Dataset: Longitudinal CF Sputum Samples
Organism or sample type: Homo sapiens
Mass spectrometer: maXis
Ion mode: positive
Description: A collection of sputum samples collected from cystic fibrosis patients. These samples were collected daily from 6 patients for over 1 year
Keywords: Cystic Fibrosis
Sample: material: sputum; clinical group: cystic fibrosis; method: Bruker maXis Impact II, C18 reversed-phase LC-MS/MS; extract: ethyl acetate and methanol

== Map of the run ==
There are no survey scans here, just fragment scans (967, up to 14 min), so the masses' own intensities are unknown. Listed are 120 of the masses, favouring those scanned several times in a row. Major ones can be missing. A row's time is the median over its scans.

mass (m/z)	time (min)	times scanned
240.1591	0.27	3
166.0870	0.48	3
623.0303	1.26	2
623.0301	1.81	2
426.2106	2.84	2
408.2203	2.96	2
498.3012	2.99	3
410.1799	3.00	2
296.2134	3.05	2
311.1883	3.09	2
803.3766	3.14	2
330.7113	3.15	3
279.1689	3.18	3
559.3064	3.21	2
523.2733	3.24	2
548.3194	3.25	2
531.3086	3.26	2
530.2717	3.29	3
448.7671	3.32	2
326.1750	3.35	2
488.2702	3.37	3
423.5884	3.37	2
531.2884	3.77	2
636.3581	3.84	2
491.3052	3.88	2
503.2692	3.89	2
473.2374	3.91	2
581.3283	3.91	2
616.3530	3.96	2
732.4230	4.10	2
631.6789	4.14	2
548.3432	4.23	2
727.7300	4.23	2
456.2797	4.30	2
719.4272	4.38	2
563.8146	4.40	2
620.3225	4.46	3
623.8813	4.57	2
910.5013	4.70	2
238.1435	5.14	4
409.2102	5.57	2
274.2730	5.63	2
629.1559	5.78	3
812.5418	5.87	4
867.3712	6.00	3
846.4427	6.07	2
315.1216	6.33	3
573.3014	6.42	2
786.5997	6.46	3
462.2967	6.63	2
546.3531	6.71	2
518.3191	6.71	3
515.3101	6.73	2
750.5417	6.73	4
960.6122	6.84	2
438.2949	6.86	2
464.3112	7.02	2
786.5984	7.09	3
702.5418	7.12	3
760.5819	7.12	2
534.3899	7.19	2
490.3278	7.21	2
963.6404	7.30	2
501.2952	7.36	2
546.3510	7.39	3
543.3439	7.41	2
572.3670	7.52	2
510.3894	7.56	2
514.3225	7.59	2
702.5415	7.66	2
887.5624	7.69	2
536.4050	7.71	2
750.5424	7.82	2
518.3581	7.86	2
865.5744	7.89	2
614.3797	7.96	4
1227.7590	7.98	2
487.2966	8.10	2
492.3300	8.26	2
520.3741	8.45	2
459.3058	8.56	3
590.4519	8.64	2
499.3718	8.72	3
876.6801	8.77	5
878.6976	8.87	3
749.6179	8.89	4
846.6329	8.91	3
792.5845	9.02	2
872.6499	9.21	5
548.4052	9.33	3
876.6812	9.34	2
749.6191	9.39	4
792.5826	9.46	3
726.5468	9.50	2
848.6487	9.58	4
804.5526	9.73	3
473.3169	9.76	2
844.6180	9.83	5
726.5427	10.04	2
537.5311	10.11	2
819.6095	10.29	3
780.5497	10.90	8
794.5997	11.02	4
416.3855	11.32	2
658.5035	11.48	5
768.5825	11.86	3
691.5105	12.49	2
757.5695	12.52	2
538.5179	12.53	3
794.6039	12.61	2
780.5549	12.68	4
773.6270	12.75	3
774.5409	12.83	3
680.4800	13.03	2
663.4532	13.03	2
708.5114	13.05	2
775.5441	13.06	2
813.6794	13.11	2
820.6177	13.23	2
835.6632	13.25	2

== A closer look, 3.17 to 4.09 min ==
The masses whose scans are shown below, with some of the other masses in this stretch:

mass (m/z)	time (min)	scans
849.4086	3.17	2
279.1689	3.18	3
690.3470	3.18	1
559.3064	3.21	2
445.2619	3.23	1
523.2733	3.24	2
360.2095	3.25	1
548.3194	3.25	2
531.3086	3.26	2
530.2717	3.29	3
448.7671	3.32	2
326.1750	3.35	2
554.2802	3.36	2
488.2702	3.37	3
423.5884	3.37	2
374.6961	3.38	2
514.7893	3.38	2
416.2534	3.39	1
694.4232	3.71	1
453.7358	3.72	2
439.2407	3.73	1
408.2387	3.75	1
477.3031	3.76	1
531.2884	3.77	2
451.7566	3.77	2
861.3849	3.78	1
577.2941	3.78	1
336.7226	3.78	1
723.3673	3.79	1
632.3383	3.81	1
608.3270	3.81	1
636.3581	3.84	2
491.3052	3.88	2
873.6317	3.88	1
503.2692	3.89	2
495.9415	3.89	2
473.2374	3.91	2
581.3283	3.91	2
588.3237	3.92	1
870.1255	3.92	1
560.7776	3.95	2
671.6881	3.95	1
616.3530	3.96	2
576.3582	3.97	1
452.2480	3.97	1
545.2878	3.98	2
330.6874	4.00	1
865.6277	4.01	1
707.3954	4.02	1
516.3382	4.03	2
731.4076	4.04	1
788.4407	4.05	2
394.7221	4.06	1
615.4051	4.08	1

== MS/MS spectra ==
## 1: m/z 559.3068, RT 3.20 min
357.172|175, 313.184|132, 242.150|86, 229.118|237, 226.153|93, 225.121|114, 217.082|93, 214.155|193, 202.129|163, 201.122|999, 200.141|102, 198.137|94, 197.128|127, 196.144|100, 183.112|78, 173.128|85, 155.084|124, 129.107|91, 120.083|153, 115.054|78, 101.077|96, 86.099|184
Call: Ion formula probably C24H43N6O9+. A better scan would help confirm this.
Fragment ions: 115.054 C9H7+; 173.128 C8H17N2O2+; 183.112 C9H15N2O2+; 196.144 C10H18N3O+; 197.128 C10H17N2O2+; 202.129 C7H16N5O2+; 214.155 C10H20N3O2+; 242.150 C11H20N3O3+; 357.172 C10H25N6O8+

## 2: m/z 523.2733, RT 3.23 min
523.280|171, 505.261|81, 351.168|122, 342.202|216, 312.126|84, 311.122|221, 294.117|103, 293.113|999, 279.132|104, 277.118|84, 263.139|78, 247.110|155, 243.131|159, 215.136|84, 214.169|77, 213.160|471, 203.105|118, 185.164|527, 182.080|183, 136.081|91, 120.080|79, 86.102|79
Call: C25H39N4O8+; most likely C25H38N4O8 as [M+H]+. No structure assigned. Class: Polypeptides.
Fragment ions: 120.080 C8H10N+; 182.080 C9H12NO3+; 185.164 C10H21N2O+; 213.160 C11H21N2O2+; 243.131 C6H19N4O6+; 247.110 C18H15O+; 263.139 C14H19N2O3+; 277.118 C14H17N2O4+; 279.132 C14H19N2O4+; 293.113 C14H17N2O5+; 311.122 C14H19N2O6+; 342.202 C16H28N3O5+; 351.168 C18H25NO6+•; 505.261 C25H37N4O7+ loss of H2O; 523.280 precursor

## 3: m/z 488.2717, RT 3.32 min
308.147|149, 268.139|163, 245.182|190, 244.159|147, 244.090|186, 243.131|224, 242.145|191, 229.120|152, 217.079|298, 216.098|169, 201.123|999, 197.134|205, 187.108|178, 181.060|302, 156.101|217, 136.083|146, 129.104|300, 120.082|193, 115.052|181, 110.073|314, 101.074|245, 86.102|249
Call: C21H38N5O8+; most likely C21H37N5O8 as [M+H]+. No structure assigned. A better scan would help confirm this.
Fragment ions: 156.101 C8H14NO2+; 181.060 C8H9N2O3+; 187.108 C8H15N2O3+; 201.123 C9H17N2O3+; 216.098 C8H14N3O4+; 229.120 C13H15N3O+•; 242.145 C6H20N5O5+; 308.147 C16H22NO5+

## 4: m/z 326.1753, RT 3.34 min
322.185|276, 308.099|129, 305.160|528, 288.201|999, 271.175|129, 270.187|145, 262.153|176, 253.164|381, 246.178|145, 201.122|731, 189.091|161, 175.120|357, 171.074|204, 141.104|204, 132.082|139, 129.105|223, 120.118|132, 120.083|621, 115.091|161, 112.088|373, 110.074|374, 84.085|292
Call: Formula: undetermined. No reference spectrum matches.

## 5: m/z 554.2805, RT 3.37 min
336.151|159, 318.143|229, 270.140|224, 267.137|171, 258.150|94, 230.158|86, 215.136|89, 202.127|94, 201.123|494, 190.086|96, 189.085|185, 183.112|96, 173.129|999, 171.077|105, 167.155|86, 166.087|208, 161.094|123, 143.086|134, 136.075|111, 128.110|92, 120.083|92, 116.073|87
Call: Ion formula probably C25H40N5O9+. A better scan would help confirm this.
Fragment ions: 136.075 C8H10NO+; 143.086 C11H11+; 161.094 C9H11N3+•; 171.077 C10H9N3+•; 173.129 C8H17N2O2+; 183.112 C9H15N2O2+; 190.086 C11H12NO2+; 201.123 C9H17N2O3+; 267.137 C18H19O2+; 270.140 C7H20N5O6+; 318.143 C16H20N3O4+; 336.151 C11H22N5O7+
Candidates for C25H39N5O9 [M+H]+, with the chance of each: CC(C)CC(NC(=O)C(NC(=O)C(Cc1ccc(O)cc1)NC(=O)C(N)CO)C(C)O)C(=O)NC(C)C(=O)O 0.05; CC(C)C(NC(=O)C(NC(=O)C(N)CO)C(C)O)C(=O)NC(C(=O)NC(Cc1ccccc1)C(=O)O)C(C)O (in silico) 0.04; CC(C)CC(NC(=O)C(CO)NC(=O)C(N)Cc1ccccc1)C(=O)NC(CO)C(=O)NC(C(=O)O)C(C)O 0.03; not listed 0.88

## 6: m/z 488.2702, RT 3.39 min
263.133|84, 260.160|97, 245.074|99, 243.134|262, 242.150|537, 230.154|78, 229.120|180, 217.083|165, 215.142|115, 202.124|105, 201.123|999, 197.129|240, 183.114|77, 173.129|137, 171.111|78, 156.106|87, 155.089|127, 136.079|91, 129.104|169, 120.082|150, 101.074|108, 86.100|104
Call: C21H38N5O8+; most likely C21H37N5O8 as [M+H]+. No structure assigned.
Fragment ions: 173.129 C8H17N2O2+; 183.114 C9H15N2O2+; 197.129 C10H17N2O2+; 201.123 C9H17N2O3+; 215.142 C15H19O+; 217.083 C8H13N2O5+; 230.154 C15H20NO+; 242.150 C11H20N3O3+; 243.134 C11H19N2O4+; 245.074 C4H13N4O8+; 260.160 C11H22N3O4+; 263.133 C9H19N4O5+

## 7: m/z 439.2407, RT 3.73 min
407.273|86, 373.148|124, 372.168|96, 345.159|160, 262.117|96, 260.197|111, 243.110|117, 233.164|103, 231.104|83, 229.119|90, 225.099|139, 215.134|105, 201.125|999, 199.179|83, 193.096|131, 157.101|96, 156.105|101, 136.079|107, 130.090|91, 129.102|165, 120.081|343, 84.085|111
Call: Ion formula probably C22H35N2O7+. A better scan would help confirm this.

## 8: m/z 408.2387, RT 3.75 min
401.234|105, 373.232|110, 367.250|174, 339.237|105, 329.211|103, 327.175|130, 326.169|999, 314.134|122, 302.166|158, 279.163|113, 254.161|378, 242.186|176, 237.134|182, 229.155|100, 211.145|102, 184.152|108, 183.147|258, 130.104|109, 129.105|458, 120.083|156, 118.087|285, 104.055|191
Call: Small ions: 118.087 C5H12NO2+. Formula: undetermined. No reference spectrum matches.

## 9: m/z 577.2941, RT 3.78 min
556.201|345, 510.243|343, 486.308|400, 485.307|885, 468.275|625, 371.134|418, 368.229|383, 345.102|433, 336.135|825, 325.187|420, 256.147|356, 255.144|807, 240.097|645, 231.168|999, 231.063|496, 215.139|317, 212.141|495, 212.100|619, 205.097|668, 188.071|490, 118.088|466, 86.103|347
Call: Formula: undetermined. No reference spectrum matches.

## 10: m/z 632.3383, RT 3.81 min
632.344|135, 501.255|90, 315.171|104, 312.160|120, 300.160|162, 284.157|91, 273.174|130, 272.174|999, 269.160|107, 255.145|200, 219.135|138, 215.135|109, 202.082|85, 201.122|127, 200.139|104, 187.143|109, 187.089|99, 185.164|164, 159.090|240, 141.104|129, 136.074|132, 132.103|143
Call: Ion formula probably C30H46N7O8+.
Fragment ions: 185.164 C10H21N2O+; 187.143 C9H19N2O2+; 200.139 C9H18N3O2+; 201.122 C9H17N2O3+; 255.145 C11H19N4O3+; 272.174 C16H22N3O+; 315.171 C18H23N2O3+; 501.255 C27H37N2O7+; 632.344 precursor

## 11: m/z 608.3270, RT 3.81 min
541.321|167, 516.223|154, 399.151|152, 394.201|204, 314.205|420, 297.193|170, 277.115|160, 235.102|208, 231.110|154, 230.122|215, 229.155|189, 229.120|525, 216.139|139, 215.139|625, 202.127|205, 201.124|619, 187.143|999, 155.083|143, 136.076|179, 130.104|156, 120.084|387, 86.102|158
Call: Ion formula probably C29H46N5O9+.
Fragment ions: 136.076 C8H10NO+; 187.143 C9H19N2O2+; 201.124 C9H17N2O3+; 215.139 C10H19N2O3+; 229.155 C11H21N2O3+; 235.102 C7H15N4O5+; 314.205 C15H28N3O4+; 394.201 C21H30O7+•; 399.151 C16H23N4O8+; 541.321 C26H45N4O8+ loss of C3HNO
Candidates for C29H45N5O9 [M+H]+, with the chance of each: CC(C)CC(NC(=O)C(CC(C)C)NC(=O)C(CO)NC(=O)C(N)Cc1ccccc1)C(=O)NC(CCC(=O)O)C(=O)O 0.07; CCC(C)C(NC(=O)C(N)C(C)O)C(=O)NC(C(=O)NC(CCC(=O)O)C(=O)NC(Cc1ccccc1)C(=O)O)C(C)C (in silico) 0.05; not listed 0.88

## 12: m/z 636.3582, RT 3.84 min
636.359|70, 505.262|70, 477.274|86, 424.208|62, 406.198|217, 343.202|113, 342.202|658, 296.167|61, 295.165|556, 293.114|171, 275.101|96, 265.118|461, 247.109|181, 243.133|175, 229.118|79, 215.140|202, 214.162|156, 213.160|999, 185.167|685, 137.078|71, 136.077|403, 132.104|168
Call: C31H50N5O9+; most likely C31H49N5O9 as [M+H]+. No structure assigned. A better scan would help confirm this.
Fragment ions: 213.160 C11H21N2O2+; 215.140 C10H19N2O3+; 229.118 C10H17N2O4+; 243.133 C11H19N2O4+; 265.118 C13H17N2O4+; 275.101 C14H15N2O4+; 293.114 C14H17N2O5+; 295.165 C15H23N2O4+; 342.202 C16H28N3O5+; 343.202 C20H27N2O3+; 406.198 C20H28N3O6+; 424.208 C20H30N3O7+; 477.274 C29H37N2O4+; 505.262 C25H37N4O7+; 636.359 precursor

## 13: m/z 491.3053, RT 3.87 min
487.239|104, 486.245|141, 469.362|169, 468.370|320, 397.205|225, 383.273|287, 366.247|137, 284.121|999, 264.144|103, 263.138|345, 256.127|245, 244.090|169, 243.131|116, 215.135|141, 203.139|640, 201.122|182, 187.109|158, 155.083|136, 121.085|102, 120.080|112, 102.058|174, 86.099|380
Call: Small ions: 121.085 C5H13O3+, 120.080 C8H10N+. Formula: undetermined. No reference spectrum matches.

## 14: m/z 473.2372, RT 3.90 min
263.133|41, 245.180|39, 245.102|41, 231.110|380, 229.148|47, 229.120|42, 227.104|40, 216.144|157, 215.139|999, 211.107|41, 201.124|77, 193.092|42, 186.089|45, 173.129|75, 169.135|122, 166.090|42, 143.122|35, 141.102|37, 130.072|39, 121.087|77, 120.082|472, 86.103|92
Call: C24H33N4O6+; most likely C24H32N4O6 as [M+H]+. No structure assigned.
Fragment ions: 173.129 C8H17N2O2+; 193.092 C5H13N4O4+; 201.124 C9H17N2O3+; 211.107 C10H15N2O3+; 215.139 C10H19N2O3+; 263.133 C9H19N4O5+
Candidates, with the chance of each: CC(C)C(NC(=O)C1CCCN1C(=O)C(Cc1ccccc1)NC(=O)C1CCC(=O)N1)C(=O)O as [M+H]+ (in silico) 0.17; CC(C)C(NC(=O)C1CCCN1C(=O)C(Cc1ccccc1)NC(=O)C(N)CCC(=O)O)C(=O)O as [M+H-H2O]+ (in silico) 0.03; not listed 0.80

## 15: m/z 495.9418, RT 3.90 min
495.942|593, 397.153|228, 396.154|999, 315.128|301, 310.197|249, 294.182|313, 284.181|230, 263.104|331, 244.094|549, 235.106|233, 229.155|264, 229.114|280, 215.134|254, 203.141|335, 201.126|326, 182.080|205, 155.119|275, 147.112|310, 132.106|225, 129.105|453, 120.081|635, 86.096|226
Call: Small ions: 155.119 C8H15N2O+, 147.112 C6H15N2O2+, 120.081 C8H10N+, 86.096 C5H12N+. Often a marker: 120.081 (phenylalanine immonium), 86.096 (leucine or isoleucine immonium); isomers are possible. Formula: undetermined. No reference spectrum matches.

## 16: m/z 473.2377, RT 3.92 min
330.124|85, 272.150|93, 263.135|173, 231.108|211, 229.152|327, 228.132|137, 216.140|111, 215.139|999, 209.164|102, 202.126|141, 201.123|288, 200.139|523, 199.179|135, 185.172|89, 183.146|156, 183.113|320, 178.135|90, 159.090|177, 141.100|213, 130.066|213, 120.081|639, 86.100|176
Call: C24H33N4O6+; most likely C24H32N4O6 as [M+H]+. No structure assigned. A better scan would help confirm this.
Fragment ions: 120.081 C8H10N+; 130.066 C9H8N+; 159.090 C10H11N2+; 183.113 C9H15N2O2+; 199.179 C11H23N2O+; 200.139 C9H18N3O2+; 201.123 C9H17N2O3+; 209.164 C12H21N2O+; 215.139 C10H19N2O3+; 229.152 C11H21N2O3+; 231.108 C8H15N4O4+; 263.135 C9H19N4O5+; 272.150 C13H22NO5+
Candidates for C24H32N4O6 [M+H]+, with the chance of each: CC(C)C(NC(=O)C1CCCN1C(=O)C(Cc1ccccc1)NC(=O)C1CCC(=O)N1)C(=O)O (in silico) 0.14; not listed 0.86

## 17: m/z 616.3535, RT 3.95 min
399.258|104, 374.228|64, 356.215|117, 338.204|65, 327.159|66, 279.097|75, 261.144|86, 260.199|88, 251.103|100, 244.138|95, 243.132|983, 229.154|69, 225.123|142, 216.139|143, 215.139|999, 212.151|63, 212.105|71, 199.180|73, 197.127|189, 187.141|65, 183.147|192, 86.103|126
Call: C28H50N5O10+; most likely C28H49N5O10 as [M+H]+. No structure assigned.
Fragment ions: 197.127 C10H17N2O2+; 199.180 C11H23N2O+; 212.151 C9H18N5O+; 215.139 C10H19N2O3+; 216.139 C14H18NO+; 225.123 C11H17N2O3+; 229.154 C11H21N2O3+; 251.103 C12H15N2O4+; 260.199 C17H26NO+; 261.144 C11H21N2O5+; 279.097 C13H15N2O5+; 374.228 C17H32N3O6+

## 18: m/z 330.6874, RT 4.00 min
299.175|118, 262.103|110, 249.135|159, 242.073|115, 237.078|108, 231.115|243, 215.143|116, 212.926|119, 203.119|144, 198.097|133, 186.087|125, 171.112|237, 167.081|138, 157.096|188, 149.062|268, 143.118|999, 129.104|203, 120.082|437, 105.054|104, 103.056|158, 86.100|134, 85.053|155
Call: Small ions: 105.054 C4H9O3+. Formula: undetermined. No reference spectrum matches.

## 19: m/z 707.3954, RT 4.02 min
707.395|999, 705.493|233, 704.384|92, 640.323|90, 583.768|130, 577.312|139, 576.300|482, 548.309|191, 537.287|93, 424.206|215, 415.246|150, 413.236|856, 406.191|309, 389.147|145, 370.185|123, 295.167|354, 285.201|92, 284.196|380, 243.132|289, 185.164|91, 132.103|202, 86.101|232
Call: Ion formula probably C34H55N6O10+.
Fragment ions: 132.103 C6H14NO2+; 185.164 C10H21N2O+; 243.132 C11H19N2O4+; 284.196 C14H26N3O3+; 389.147 C18H21N4O6+; 406.191 C15H28N5O8+; 424.206 C20H30N3O7+; 576.300 C28H42N5O8+; 707.395 precursor
Candidates for C34H54N6O10 [M+H]+, with the chance of each: CC(C)CC(N)C(=O)NC(C(=O)NC(CCC(=O)O)C(=O)NC(C)C(=O)NC(CC(C)C)C(=O)NC(Cc1ccc(O)cc1)C(=O)O)C(C)C 0.15; CC(C)CC(NC(=O)C(Cc1ccc(O)cc1)NC(=O)C(CC(C)C)NC(=O)C(C)NC(=O)C(CCC(=O)O)NC(=O)C(N)C(C)C)C(=O)O 0.11; not listed 0.74

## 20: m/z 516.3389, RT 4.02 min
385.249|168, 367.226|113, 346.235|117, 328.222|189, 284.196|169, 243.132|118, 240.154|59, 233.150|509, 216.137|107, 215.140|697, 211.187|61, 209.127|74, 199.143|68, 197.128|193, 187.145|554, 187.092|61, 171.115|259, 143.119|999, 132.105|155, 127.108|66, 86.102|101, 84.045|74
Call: C24H46N5O7+; most likely C24H45N5O7 as [M+H]+. No structure assigned. Class: Carboxylic acids and derivatives.
Fragment ions: 84.045 C4H6NO+; 197.128 C10H17N2O2+; 199.143 C10H19N2O2+; 215.140 C10H19N2O3+; 216.137 C14H18NO+; 233.150 C10H21N2O4+; 240.154 C8H22N3O5+; 243.132 C11H19N2O4+; 284.196 C14H26N3O3+; 328.222 C16H30N3O4+; 367.226 C22H29N3O2+•; 385.249 C23H33N2O3+

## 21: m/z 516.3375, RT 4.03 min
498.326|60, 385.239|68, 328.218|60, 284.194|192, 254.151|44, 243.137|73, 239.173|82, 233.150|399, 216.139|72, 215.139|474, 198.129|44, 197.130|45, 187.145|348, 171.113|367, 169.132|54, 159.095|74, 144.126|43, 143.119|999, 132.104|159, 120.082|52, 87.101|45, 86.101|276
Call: C24H46N5O7+; most likely C24H45N5O7 as [M+H]+. No structure assigned. Class: Carboxylic acids and derivatives.
Fragment ions: 171.113 C8H15N2O2+; 187.145 C9H19N2O2+; 215.139 C10H19N2O3+; 216.139 C14H18NO+; 233.150 C10H21N2O4+; 243.137 C16H19O2+; 284.194 C9H26N5O5+; 328.218 C11H30N5O6+; 498.326 C24H44N5O6+ loss of H2O

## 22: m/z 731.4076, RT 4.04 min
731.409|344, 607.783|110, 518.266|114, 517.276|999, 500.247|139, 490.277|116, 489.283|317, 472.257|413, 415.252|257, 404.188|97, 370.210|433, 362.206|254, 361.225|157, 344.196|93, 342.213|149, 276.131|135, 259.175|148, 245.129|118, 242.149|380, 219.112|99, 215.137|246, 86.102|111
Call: C35H55N8O9+; most likely C35H54N8O9 as [M+H]+. No structure assigned.
Fragment ions: 219.112 C12H15N2O2+; 242.149 C11H20N3O3+; 344.196 C19H26N3O3+; 472.257 C24H34N5O5+; 731.409 precursor

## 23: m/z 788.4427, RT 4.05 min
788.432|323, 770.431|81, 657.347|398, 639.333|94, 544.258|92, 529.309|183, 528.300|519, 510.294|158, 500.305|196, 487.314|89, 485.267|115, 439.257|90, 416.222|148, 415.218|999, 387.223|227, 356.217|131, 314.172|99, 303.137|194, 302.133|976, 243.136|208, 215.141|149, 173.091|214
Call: C35H62N7O13+; most likely C35H61N7O13 as [M+H]+. No structure assigned. Class: Carboxylic acids and derivatives.
Fragment ions: 173.091 C7H13N2O3+; 439.257 C21H35N4O6+; 485.267 C20H41N2O11+; 770.431 C35H60N7O12+ loss of H2O; 788.432 precursor

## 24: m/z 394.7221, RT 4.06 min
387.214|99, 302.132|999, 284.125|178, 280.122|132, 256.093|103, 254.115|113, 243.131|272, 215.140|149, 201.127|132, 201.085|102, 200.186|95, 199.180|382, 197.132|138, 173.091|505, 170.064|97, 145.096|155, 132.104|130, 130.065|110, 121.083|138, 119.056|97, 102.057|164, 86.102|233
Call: Small ions: 145.096 C6H13N2O2+, 130.065 C9H8N+. Formula: undetermined. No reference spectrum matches.

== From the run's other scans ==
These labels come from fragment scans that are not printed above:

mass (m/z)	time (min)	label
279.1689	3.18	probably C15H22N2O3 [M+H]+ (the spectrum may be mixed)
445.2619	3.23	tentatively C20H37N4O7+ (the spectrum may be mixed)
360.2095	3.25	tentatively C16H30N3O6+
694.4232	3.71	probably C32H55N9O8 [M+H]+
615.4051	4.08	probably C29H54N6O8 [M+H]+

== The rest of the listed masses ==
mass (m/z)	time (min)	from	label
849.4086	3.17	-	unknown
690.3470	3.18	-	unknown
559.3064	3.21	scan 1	tentatively C24H43N6O9+
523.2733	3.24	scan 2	probably C25H38N4O8 [M+H]+
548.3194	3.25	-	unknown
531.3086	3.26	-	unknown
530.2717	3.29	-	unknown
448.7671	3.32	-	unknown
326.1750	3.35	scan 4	unknown
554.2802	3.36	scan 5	tentatively C25H40N5O9+
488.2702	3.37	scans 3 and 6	probably C21H37N5O8 [M+H]+
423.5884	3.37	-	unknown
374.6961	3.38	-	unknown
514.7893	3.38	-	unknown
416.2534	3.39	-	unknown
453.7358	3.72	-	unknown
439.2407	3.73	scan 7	tentatively C22H35N2O7+
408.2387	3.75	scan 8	unknown
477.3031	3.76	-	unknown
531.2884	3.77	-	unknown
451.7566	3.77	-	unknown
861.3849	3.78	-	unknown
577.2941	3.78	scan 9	unknown
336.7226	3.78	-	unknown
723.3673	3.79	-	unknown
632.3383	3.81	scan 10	tentatively C30H46N7O8+
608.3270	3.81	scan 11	tentatively C29H46N5O9+
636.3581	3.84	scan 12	probably C31H49N5O9 [M+H]+
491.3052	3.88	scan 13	unknown
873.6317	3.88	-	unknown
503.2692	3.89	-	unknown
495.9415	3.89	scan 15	unknown
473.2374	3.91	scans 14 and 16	probably C24H32N4O6 [M+H]+
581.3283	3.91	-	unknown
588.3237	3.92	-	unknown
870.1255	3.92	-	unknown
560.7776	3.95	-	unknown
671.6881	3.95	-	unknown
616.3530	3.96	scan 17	probably C28H49N5O10 [M+H]+
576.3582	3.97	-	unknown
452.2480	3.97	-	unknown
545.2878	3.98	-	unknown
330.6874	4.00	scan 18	unknown
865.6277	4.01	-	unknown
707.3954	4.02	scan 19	tentatively C34H55N6O10+
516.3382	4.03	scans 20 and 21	probably C24H45N5O7 [M+H]+
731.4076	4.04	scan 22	probably C35H54N8O9 [M+H]+
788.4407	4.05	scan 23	probably C35H61N7O13 [M+H]+
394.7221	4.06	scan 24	unknown